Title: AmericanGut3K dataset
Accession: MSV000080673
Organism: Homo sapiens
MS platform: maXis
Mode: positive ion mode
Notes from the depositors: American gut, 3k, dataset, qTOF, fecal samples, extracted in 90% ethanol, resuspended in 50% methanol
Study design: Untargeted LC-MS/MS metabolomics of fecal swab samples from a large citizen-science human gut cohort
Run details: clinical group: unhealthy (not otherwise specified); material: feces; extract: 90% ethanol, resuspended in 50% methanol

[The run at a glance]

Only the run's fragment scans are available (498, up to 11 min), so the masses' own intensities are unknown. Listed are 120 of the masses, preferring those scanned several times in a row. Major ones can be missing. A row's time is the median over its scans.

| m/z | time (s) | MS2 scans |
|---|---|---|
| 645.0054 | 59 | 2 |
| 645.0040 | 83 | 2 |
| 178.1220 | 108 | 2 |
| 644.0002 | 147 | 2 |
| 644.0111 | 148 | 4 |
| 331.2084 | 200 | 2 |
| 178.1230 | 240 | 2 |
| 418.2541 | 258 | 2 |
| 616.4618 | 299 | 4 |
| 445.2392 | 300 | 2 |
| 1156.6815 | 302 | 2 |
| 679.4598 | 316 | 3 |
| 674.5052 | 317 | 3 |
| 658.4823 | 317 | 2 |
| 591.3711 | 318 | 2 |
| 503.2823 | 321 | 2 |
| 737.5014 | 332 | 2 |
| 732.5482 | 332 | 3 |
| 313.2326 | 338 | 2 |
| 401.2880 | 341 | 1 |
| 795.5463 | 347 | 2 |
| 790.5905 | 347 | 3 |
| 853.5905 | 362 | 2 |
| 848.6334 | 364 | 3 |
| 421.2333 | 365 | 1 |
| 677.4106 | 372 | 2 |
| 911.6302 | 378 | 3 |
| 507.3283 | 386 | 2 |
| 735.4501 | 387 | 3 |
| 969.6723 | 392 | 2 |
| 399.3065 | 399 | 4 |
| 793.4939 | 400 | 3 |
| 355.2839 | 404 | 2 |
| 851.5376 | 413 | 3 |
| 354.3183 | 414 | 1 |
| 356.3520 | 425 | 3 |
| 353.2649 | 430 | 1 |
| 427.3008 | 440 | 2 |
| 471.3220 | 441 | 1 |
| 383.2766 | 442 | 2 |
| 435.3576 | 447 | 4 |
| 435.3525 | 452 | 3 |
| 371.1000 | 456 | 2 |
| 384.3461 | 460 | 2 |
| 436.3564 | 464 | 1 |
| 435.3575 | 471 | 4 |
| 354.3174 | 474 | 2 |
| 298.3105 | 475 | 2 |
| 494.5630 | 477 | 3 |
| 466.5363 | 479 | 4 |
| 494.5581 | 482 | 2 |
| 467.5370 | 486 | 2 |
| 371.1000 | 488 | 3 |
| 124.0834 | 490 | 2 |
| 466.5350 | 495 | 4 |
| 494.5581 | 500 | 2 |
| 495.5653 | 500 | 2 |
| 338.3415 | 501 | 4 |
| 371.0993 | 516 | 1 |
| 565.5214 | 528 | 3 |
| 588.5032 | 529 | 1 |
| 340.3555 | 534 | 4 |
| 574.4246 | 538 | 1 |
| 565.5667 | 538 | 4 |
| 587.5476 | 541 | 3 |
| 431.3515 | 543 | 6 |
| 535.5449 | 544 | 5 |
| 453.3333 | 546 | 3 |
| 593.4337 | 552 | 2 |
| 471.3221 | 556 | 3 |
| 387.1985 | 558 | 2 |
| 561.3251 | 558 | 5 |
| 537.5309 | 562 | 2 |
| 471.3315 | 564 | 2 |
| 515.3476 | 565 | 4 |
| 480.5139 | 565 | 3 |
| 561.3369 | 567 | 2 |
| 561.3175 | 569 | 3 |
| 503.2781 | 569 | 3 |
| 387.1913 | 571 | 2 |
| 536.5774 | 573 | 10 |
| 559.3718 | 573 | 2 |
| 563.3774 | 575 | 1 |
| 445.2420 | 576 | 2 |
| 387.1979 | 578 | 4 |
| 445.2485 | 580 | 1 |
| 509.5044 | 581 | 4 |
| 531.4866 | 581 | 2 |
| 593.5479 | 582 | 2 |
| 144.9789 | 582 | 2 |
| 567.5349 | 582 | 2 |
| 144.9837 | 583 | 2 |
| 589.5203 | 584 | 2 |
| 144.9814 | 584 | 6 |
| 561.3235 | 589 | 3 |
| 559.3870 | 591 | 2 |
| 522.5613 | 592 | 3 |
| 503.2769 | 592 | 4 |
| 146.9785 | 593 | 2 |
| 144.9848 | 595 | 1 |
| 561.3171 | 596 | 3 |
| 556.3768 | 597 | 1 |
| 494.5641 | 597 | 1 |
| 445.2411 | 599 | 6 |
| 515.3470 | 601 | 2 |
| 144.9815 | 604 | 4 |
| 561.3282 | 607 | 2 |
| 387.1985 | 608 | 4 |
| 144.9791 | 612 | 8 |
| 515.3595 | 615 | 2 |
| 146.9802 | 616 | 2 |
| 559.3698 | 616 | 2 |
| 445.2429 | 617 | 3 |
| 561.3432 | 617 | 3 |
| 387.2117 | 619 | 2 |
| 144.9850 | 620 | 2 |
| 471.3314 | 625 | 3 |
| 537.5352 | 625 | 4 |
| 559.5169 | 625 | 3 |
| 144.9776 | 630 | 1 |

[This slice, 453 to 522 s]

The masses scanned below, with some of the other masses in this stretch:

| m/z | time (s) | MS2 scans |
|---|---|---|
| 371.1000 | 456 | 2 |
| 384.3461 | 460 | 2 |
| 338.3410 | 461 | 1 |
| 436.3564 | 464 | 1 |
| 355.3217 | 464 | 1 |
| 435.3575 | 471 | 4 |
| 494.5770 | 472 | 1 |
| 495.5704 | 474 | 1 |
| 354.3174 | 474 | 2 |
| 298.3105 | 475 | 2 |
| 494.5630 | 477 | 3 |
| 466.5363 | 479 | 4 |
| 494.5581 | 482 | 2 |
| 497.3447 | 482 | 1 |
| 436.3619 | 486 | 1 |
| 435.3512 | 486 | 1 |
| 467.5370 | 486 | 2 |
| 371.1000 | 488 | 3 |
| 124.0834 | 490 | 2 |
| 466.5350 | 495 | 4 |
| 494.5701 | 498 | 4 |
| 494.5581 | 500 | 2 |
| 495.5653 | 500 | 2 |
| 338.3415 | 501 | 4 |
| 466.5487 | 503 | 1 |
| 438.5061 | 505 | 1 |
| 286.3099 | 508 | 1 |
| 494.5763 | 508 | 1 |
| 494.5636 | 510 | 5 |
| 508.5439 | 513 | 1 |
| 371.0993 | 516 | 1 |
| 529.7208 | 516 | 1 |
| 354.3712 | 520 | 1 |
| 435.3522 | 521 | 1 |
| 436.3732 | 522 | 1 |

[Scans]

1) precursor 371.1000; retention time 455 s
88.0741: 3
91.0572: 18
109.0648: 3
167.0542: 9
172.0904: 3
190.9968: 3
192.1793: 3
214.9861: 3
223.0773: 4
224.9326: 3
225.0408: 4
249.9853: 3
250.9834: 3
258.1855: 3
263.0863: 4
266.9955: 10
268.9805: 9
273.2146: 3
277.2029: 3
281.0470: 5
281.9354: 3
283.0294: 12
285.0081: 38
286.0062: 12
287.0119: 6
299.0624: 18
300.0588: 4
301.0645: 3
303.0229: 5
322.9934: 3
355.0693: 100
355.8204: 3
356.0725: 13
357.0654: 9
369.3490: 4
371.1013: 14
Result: Reads as siloxane background ion.

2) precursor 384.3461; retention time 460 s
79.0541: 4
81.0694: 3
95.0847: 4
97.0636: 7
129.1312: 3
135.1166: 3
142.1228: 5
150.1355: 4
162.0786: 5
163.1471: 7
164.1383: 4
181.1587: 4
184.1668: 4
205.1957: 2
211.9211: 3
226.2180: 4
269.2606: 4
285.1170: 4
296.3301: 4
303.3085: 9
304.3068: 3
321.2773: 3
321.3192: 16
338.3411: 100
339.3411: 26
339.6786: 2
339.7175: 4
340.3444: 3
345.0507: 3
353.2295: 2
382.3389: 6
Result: C23H46NO3+; most likely C23H45NO3 as [M+H]+. No structure assigned. This scan alone may not settle the call.
Assigned peaks: 95.0847 = C7H11+; 97.0636 = C6H9O+; 142.1228 = C8H16NO+; 163.1471 = C12H19+; 338.3411 = C22H44NO+ (loss of CH2O2)
Structure candidates for C23H45NO3 [M+H]+, most likely first: 4-hydroxy-1-octadecylpyrrolidine-2-carboxylic acid, CCCCCCCCCCCCCCCCCCN1CC(O)CC1C(=O)O (11%); none of these (89%)

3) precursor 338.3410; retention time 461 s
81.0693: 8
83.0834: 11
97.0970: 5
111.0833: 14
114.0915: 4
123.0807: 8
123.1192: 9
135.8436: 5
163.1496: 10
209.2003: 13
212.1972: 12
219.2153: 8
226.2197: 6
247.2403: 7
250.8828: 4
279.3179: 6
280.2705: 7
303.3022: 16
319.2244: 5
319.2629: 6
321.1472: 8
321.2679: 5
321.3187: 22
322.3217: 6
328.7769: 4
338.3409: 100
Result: Tentative composition C22H44NO+.

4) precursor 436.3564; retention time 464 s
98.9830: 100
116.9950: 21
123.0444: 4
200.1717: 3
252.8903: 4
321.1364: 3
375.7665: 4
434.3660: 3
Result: Tentative composition C23H51NO4P+. This scan alone may not settle the call.
Assigned peaks: 98.9830 = H4O4P+

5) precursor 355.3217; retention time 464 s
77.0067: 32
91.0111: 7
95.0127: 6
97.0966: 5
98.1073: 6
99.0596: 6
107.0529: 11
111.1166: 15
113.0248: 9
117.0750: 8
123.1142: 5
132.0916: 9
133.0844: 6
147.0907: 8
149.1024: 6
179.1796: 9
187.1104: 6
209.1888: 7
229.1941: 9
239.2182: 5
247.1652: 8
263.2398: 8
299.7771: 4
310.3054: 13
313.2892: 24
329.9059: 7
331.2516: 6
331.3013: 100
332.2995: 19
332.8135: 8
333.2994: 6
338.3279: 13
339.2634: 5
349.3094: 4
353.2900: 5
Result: Fragments with one fitting formula: 147.0907 C9H11N2+, 111.1166 C8H15+, 95.0127 C5H3O2+. Formula: undetermined. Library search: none.

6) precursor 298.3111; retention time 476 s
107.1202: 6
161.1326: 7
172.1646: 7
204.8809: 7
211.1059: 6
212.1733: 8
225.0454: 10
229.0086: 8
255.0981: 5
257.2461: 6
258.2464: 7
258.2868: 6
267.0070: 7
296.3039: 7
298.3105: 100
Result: Composition C19H40NO+; not identified further. This scan alone may not settle the call.

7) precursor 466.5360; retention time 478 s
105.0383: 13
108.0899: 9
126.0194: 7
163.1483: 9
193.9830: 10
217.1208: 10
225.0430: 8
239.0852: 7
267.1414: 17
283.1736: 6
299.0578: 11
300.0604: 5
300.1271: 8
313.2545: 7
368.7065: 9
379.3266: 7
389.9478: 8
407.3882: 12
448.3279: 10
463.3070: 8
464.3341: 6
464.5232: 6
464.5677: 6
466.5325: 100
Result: Tentative composition C32H68N+. This scan alone may not settle the call.

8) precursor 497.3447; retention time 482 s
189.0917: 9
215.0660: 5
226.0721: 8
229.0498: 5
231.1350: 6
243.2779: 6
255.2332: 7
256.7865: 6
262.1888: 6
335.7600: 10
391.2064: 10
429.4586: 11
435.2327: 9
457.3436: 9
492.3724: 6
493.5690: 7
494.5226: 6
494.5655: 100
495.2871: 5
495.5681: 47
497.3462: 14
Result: Tentative composition C28H49O7+. This scan alone may not settle the call. Some main peaks are unassigned, so the spectrum may be mixed.

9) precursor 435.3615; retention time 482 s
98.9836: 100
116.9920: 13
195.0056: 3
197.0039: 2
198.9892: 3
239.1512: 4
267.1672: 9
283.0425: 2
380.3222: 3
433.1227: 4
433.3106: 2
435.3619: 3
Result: Tentatively Tris(2-ethylhexyl)phosphate, CCCCC(CC)COP(=O)(OCC(CC)CCCC)OCC(CC)CCCC (C24H51O4P, [M+H]+). Class: Organic phosphoric acids and derivatives.
Assigned peaks: 98.9836 = H4O4P+; 435.3619 = C24H52O4P+ (precursor)
Structure candidates for C24H51O4P [M+H]+, most likely first: Tris(2-ethylhexyl)phosphate, CCCCC(CC)COP(=O)(OCC(CC)CCCC)OCC(CC)CCCC (68%); dodecyl dihexyl phosphate, CCCCCCCCCCCCOP(=O)(OCCCCCC)OCCCCCC (5%); none of these (27%)

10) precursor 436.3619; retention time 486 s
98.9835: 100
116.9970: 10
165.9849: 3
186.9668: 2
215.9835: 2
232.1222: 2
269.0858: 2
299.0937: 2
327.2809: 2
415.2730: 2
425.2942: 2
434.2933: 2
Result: Tentatively Tris(2-ethylhexyl)phosphate, CCCCC(CC)COP(=O)(OCC(CC)CCCC)OCC(CC)CCCC (C24H51O4P, [M+H]+). The selected precursor is its M+1 isotope peak.

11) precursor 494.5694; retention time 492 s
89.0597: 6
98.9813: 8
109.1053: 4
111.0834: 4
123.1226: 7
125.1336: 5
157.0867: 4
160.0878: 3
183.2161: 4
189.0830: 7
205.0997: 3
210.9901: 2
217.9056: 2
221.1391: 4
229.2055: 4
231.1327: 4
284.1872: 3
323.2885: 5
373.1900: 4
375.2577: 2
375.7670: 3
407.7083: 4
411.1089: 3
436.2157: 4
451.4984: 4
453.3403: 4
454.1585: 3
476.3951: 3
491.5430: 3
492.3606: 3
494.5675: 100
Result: Tentative composition C34H72N+. This scan alone may not settle the call.

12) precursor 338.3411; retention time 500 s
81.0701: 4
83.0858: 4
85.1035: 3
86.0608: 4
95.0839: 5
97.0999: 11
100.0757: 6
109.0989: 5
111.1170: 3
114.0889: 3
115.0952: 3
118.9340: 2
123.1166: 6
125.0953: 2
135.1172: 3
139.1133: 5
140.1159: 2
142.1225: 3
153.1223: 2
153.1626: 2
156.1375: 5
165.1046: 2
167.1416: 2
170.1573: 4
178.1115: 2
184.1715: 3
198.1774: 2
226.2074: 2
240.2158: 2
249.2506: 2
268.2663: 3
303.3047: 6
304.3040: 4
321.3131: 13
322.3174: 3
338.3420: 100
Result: Likely the lipid FA 22:1 amide (C22H43NO, [M+H]+).

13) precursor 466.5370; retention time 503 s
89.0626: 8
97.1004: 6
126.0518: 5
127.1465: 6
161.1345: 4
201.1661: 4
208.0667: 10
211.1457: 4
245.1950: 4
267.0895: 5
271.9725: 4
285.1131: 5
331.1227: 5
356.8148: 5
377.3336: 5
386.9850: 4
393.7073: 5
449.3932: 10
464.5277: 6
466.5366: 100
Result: Tentative composition C32H68N+. This scan alone may not settle the call.

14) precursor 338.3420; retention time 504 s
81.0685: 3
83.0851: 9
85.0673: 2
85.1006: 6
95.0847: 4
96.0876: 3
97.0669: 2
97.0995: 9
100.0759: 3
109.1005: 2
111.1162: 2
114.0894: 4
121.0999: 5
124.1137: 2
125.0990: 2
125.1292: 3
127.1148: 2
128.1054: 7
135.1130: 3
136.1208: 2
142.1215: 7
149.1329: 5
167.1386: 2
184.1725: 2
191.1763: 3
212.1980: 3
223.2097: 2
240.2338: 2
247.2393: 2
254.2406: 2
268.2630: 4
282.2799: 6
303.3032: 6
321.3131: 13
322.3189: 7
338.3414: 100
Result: Tentatively the lipid FA 22:1 amide (C22H43NO, [M+H]+).

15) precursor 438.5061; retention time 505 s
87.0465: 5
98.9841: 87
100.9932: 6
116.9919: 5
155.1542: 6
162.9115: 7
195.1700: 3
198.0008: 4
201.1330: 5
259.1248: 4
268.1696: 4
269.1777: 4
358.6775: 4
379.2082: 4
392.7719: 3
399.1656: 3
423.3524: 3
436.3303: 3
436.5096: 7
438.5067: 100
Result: Reads as inorganic or metal-containing ion.

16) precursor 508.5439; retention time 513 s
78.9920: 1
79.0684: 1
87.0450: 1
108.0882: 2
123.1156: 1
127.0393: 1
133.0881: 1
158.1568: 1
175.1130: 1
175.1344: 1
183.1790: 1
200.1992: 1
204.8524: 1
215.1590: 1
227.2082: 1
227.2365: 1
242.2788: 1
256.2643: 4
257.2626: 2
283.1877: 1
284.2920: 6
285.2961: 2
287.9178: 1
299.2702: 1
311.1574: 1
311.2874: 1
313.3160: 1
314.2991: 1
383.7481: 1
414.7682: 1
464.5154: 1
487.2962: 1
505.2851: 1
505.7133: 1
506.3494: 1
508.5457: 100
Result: Tentative composition C34H70NO+.

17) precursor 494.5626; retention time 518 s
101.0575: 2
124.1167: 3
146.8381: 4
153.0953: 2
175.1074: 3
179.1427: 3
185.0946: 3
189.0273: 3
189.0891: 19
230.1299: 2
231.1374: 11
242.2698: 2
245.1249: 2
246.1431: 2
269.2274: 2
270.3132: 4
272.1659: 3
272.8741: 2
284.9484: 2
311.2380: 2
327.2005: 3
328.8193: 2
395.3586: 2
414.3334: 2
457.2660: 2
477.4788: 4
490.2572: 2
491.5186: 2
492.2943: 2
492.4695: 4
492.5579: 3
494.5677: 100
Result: Tentative composition C34H72N+. This scan alone may not settle the call.

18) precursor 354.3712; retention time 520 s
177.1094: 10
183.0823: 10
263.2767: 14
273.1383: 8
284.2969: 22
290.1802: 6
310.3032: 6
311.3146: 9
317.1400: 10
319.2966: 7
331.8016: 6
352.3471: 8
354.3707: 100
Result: Tentative composition C23H48NO+. This scan alone may not settle the call.

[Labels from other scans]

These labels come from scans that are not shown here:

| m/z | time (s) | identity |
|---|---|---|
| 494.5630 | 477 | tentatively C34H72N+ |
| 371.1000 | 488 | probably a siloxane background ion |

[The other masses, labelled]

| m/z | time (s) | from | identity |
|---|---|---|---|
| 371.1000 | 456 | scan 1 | probably a siloxane background ion |
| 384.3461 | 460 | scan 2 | probably C23H45NO3 [M+H]+ |
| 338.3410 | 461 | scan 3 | tentatively C22H44NO+ |
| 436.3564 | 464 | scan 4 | tentatively C23H51NO4P+ |
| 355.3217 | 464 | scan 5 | unassigned |
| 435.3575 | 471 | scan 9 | tentatively Tris(2-ethylhexyl)phosphate, C24H51O4P [M+H]+, usually a lab contaminant |
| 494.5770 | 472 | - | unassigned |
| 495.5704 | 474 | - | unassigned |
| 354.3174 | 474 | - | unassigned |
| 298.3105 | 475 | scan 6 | probably C19H40NO+ |
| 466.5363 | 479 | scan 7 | tentatively C32H68N+ |
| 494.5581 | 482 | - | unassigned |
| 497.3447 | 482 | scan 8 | tentatively C28H49O7+ (the spectrum may be mixed) |
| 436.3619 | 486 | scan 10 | perhaps an isotope peak of C24H52O4P+ |
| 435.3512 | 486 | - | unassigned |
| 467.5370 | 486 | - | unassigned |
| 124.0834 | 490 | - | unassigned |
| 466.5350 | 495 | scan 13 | tentatively C32H68N+ |
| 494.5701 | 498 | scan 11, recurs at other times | tentatively C34H72N+ (perhaps background, or a peak's tail) |
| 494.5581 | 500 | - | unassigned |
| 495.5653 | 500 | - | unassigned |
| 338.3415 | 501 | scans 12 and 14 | likely FA 22:1 amide, C22H43NO [M+H]+, usually a lab contaminant |
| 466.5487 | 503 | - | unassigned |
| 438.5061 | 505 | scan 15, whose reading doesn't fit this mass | unassigned |
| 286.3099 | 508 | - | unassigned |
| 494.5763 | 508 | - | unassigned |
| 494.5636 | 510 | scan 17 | tentatively C34H72N+ |
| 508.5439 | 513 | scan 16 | tentatively C34H70NO+ |
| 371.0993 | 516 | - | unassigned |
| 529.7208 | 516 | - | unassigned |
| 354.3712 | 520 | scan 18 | tentatively C23H48NO+ |
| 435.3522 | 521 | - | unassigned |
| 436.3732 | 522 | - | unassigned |